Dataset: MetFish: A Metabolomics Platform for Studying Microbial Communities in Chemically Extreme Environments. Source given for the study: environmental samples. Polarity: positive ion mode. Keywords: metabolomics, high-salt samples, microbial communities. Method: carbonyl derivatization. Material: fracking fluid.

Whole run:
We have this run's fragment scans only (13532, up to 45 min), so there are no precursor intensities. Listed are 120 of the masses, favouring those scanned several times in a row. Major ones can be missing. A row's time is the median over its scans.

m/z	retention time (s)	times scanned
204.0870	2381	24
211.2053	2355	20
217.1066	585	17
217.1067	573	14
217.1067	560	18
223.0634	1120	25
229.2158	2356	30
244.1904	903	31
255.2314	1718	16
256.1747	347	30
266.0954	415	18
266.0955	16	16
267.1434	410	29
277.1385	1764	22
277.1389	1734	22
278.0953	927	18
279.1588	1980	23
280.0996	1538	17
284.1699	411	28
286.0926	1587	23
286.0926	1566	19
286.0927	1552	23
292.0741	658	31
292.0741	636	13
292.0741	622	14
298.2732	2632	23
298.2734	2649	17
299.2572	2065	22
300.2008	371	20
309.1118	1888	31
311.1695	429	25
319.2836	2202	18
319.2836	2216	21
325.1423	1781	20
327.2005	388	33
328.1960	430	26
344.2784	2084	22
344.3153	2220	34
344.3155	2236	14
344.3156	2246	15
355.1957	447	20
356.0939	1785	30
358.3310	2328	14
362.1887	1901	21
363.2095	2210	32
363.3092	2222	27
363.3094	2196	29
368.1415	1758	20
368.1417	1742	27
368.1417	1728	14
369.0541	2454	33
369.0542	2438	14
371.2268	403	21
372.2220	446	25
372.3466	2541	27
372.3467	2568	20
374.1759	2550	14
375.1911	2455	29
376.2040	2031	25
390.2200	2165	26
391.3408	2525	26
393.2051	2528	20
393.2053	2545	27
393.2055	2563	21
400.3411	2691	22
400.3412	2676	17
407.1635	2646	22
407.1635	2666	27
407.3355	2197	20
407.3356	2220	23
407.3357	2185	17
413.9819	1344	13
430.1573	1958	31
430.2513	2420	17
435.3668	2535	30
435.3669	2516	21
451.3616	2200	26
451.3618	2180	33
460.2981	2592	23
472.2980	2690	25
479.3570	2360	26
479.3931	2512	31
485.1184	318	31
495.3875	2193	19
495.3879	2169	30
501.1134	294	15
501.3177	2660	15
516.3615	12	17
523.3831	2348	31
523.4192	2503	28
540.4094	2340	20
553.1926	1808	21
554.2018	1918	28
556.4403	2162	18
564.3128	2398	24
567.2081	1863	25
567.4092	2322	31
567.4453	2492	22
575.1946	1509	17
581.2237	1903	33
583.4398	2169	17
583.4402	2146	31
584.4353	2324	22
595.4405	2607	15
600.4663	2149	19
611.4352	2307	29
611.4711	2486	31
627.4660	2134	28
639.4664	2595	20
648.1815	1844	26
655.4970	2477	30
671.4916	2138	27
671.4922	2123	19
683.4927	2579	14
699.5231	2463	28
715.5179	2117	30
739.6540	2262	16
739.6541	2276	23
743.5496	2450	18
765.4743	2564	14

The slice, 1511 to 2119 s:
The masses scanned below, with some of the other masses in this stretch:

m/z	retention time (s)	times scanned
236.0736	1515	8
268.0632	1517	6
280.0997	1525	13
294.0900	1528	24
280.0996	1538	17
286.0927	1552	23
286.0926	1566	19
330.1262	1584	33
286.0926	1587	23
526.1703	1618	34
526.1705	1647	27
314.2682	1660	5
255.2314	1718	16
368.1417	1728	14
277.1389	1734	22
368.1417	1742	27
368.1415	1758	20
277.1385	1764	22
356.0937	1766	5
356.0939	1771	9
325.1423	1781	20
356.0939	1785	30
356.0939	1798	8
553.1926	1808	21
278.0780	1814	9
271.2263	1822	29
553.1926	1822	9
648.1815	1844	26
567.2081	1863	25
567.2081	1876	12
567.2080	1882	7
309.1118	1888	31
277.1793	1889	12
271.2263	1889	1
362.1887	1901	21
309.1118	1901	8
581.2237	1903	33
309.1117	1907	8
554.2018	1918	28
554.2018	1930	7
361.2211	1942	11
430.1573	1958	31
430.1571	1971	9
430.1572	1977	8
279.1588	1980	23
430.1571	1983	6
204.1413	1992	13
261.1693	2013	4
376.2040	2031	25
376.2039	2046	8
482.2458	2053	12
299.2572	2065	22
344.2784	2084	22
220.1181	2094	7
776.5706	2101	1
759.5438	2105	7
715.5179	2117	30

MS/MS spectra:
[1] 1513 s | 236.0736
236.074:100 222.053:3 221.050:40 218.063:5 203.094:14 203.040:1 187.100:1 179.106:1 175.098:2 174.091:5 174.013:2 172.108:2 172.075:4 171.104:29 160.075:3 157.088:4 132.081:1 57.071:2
Ion formula C12H14NO2S+; adduct and structure open. May be an in-source fragment.

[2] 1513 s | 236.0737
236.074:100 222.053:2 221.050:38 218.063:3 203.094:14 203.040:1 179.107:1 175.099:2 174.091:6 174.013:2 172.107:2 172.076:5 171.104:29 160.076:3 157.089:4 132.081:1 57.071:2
Ion formula C12H14NO2S+; adduct and structure open. Class: Naphthalenes. May be an in-source fragment.

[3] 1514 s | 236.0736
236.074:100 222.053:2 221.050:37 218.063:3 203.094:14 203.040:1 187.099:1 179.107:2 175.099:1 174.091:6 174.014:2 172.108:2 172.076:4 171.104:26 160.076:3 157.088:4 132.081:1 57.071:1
Ion formula C12H14NO2S+; adduct and structure open. May be an in-source fragment.

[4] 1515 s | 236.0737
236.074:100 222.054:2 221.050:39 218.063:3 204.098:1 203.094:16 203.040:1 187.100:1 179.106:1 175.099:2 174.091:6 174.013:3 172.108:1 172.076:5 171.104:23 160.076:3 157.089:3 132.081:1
Ion formula C12H14NO2S+; adduct and structure open. Class: Naphthalenes. May be an in-source fragment.

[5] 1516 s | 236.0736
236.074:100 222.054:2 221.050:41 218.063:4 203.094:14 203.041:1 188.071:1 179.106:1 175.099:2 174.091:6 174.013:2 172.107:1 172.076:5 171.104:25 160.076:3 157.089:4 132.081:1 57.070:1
Ion formula C12H14NO2S+; adduct and structure open. Class: Naphthalenes. May be an in-source fragment.

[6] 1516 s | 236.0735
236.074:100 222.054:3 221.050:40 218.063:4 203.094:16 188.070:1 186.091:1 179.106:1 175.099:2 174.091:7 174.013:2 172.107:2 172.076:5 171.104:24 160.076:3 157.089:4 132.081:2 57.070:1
Ion formula C12H14NO2S+; adduct and structure open. Class: Naphthalenes. May be an in-source fragment.

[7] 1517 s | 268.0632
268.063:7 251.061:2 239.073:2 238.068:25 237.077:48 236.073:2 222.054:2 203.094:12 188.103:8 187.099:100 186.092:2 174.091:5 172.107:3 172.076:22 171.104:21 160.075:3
C12H14NO4S+; most likely C12H13NO4S as [M+H]+. No structure assigned. Class: Naphthalenes.

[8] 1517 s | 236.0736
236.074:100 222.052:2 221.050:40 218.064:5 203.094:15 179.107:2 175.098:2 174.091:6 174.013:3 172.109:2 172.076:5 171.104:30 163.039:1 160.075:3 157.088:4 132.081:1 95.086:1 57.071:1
Ion formula C12H14NO2S+; adduct and structure open. Class: Naphthalenes. May be an in-source fragment.

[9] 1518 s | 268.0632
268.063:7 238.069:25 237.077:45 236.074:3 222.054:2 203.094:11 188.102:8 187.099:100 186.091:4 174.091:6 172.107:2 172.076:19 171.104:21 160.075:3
C12H14NO4S+; most likely C12H13NO4S as [M+H]+. No structure assigned.

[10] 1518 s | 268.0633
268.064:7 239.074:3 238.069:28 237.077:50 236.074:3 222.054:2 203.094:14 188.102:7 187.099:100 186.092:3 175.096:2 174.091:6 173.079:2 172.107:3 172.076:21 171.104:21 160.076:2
C12H14NO4S+; most likely C12H13NO4S as [M+H]+. No structure assigned. Class: Naphthalenes.

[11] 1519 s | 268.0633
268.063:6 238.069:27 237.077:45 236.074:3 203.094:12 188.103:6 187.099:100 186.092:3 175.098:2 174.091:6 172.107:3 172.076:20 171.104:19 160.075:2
C12H14NO4S+; most likely C12H13NO4S as [M+H]+. No structure assigned. Class: Naphthalenes.

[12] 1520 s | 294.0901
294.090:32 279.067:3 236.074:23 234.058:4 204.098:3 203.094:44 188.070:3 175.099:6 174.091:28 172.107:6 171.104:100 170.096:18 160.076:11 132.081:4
C13H16N3O3S+; most likely C13H15N3O3S as [M+H]+. No structure assigned. Class: Naphthalenes.
Candidates for C13H15N3O3S [M+H]+, with the chance of each:
- CN(C)c1cccc2c(S(=O)(=O)NNC=O)cccc12 (in silico) 0.13
- none of these 0.87

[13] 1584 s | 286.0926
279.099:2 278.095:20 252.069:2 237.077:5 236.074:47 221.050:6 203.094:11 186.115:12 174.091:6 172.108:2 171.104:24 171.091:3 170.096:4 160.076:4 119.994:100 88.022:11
Best ion formula, uncertain: C13H20NO2S2+. This ion alone may not settle the call.

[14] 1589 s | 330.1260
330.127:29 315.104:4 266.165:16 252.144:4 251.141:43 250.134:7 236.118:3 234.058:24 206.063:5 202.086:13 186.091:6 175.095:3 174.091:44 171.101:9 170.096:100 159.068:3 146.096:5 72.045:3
C17H20N3O2S+; most likely C17H19N3O2S as [M+H]+. No structure assigned. Class: Naphthalenes.
Candidates for C17H19N3O2S [M+H]+, with the chance of each:
- Cc1cc(C)n(S(=O)(=O)c2cccc3c(N(C)C)cccc23)n1 (in silico) 0.15
- none of these 0.85

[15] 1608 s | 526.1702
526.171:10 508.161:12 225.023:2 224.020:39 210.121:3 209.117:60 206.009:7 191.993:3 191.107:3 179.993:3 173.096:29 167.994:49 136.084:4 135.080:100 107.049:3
C28H32NO5S2+; most likely C28H31NO5S2 as [M+H]+. No structure assigned.
Candidates for C28H31NO5S2 [M+H]+, with the chance of each:
- CC(C)(c1ccc(OCC(O)CO)cc1)c1ccc(OCC(O)CSc2nc3ccccc3s2)cc1 (in silico) 0.22
- none of these 0.78

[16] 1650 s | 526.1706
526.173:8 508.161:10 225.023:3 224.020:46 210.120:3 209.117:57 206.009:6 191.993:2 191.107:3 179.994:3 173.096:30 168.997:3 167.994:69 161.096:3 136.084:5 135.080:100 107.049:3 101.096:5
C28H32NO5S2+; most likely C28H31NO5S2 as [M+H]+. No structure assigned.
Candidates for C28H31NO5S2 [M+H]+, with the chance of each:
- CC(C)(c1ccc(OCC(O)CO)cc1)c1ccc(OCC(O)CSc2nc3ccccc3s2)cc1 (in silico) 0.22
- none of these 0.78

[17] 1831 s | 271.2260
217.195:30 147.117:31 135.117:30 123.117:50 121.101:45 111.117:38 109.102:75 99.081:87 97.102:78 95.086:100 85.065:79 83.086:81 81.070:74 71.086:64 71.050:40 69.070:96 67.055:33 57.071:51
Level 3: related to FA 18:2;O, with -C2H2 (-26.0157 Da). (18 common, 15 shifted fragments) That gives C16H30O3 ([M+H]+). Likely change: C2H2 fewer. The link is tentative.

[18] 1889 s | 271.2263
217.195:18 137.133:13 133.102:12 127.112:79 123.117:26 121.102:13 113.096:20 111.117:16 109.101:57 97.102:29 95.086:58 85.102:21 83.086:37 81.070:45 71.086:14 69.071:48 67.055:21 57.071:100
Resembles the [M+H-H2O]+ spectrum of 9,10-Dihydroxystearic acid (CCCCCCCCC(O)C(O)CCCCCCCC(=O)O, m/z 299.2581); the precursor differs by -C2H4. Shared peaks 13, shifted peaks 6. Ion formula C16H31O3+. The link is tentative.

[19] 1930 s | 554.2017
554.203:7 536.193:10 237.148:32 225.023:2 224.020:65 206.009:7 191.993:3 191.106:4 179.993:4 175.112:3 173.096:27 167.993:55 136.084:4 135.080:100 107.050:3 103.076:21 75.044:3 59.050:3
C30H36NO5S2+; most likely C30H35NO5S2 as [M+H]+. No structure assigned.
Candidates for C30H35NO5S2 [M+H]+, with the chance of each:
- CCOCC(O)COc1ccc(C(C)(C)c2ccc(OCC(O)CSc3nc4ccccc4s3)cc2)cc1 (in silico) 0.22
- none of these 0.78

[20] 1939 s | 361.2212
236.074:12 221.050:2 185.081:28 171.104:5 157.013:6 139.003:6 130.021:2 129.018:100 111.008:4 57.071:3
[M+H]+, C18H32O7, CCCCOC(=O)CC(O)(CC(=O)OCCCC)C(=O)OCCCC, Tributyl citrate [level 2]. Compound class: Organic acids and derivatives > Carboxylic acids and derivatives.

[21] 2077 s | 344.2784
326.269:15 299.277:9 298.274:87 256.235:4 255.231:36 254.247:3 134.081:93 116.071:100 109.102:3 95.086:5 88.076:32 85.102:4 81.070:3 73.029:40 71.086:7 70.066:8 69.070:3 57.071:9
Ion formula C19H38NO4+; adduct and structure open. Class: Fatty Acyls.

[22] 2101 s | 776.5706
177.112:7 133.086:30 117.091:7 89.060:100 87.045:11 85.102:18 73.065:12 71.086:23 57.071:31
C38H82NO14+; most likely C38H78O14 as [M+NH4]+. No structure assigned. Class: Organooxygen compounds.

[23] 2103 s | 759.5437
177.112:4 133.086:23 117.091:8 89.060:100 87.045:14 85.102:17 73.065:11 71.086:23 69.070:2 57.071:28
Elutes with scan 22, and together they fit one molecule, C38H78O14, as [M+NH4]+ there and [M+H]+ here. [M+H]+ of C38H78O14; a weak lead is CCCCCCCCCCCCOCCOCCOCCOCCOCCOCCOCCOCCOCCOCCOCCOCCOCCO or something close to it.

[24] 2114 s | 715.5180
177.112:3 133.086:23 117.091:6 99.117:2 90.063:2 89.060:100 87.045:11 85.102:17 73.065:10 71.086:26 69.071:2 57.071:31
Ion formula C36H75O13+; adduct and structure open. Class: Organooxygen compounds.

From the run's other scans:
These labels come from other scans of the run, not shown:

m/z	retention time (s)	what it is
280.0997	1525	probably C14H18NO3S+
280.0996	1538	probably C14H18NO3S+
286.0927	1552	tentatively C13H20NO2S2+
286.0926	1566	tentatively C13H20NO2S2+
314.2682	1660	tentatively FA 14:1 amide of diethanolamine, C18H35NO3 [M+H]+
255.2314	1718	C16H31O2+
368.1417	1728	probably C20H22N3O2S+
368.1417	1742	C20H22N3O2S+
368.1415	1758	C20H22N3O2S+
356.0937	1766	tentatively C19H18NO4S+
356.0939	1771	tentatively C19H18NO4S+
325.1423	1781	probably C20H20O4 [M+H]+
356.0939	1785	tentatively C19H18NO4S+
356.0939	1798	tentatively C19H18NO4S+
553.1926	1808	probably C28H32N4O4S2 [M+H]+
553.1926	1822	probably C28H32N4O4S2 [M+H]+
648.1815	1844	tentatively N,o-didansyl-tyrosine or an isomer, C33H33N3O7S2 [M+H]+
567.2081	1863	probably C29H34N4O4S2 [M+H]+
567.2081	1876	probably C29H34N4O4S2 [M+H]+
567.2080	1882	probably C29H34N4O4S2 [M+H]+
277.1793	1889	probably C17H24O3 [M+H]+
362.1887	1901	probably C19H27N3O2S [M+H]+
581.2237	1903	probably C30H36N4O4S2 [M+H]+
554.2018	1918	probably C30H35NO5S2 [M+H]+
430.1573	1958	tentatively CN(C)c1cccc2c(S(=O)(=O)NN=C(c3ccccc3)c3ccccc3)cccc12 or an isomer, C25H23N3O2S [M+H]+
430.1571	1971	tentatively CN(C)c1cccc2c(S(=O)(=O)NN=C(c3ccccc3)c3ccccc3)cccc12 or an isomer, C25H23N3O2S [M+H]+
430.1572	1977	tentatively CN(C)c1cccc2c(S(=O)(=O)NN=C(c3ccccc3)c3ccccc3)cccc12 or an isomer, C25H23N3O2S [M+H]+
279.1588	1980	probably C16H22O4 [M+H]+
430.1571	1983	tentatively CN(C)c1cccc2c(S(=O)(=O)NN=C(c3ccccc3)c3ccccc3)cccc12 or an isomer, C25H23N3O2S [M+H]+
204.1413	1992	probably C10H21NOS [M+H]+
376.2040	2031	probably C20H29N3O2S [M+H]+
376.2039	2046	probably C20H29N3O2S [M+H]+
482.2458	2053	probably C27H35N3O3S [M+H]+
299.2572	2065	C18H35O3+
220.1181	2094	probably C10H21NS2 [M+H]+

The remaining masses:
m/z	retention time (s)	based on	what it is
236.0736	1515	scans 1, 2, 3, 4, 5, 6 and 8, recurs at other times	C12H14NO2S+ (perhaps background, or a peak's tail)
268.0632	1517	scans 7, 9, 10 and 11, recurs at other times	probably C12H13NO4S [M+H]+ (perhaps background, or a peak's tail)
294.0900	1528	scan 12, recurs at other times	probably C13H15N3O3S [M+H]+ (perhaps background, or a peak's tail)
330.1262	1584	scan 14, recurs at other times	probably C17H19N3O2S [M+H]+ (perhaps background, or a peak's tail)
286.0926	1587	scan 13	tentatively C13H20NO2S2+
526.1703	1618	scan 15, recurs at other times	probably C28H31NO5S2 [M+H]+ (perhaps background, or a peak's tail)
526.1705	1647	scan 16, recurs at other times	probably C28H31NO5S2 [M+H]+ (perhaps background, or a peak's tail)
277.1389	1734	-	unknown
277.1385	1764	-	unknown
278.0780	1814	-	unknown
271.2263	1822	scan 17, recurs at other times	probably C16H30O3 [M+H]+ (perhaps background, or a peak's tail)
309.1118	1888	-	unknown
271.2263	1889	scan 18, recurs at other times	C16H31O3+ (perhaps background, or a peak's tail)
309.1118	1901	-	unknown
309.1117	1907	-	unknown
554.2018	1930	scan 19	probably C30H35NO5S2 [M+H]+
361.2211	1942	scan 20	putatively Tributyl citrate, C18H32O7 [M+H]+, usually a lab contaminant
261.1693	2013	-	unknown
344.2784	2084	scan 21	C19H38NO4+
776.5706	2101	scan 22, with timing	probably [M+NH4]+ of the molecule that gives 759.5438 (C38H78O14), usually a lab contaminant
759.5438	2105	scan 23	tentatively CCCCCCCCCCCCOCCOCCOCCOCCOCCOCCOCCOCCOCCOCCOCCOCCOCCO or an isomer, C38H78O14 [M+H]+, usually a lab contaminant
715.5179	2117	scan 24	C36H75O13+

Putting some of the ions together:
- At 2105 s, 2 masses probably come from one molecule, tentatively CCCCCCCCCCCCOCCOCCOCCOCCOCCOCCOCCOCCOCCOCCOCCOCCOCCO or an isomer (C38H78O14), usually a lab contaminant: 759.5438 [M+H]+ and 776.5706 [M+NH4]+.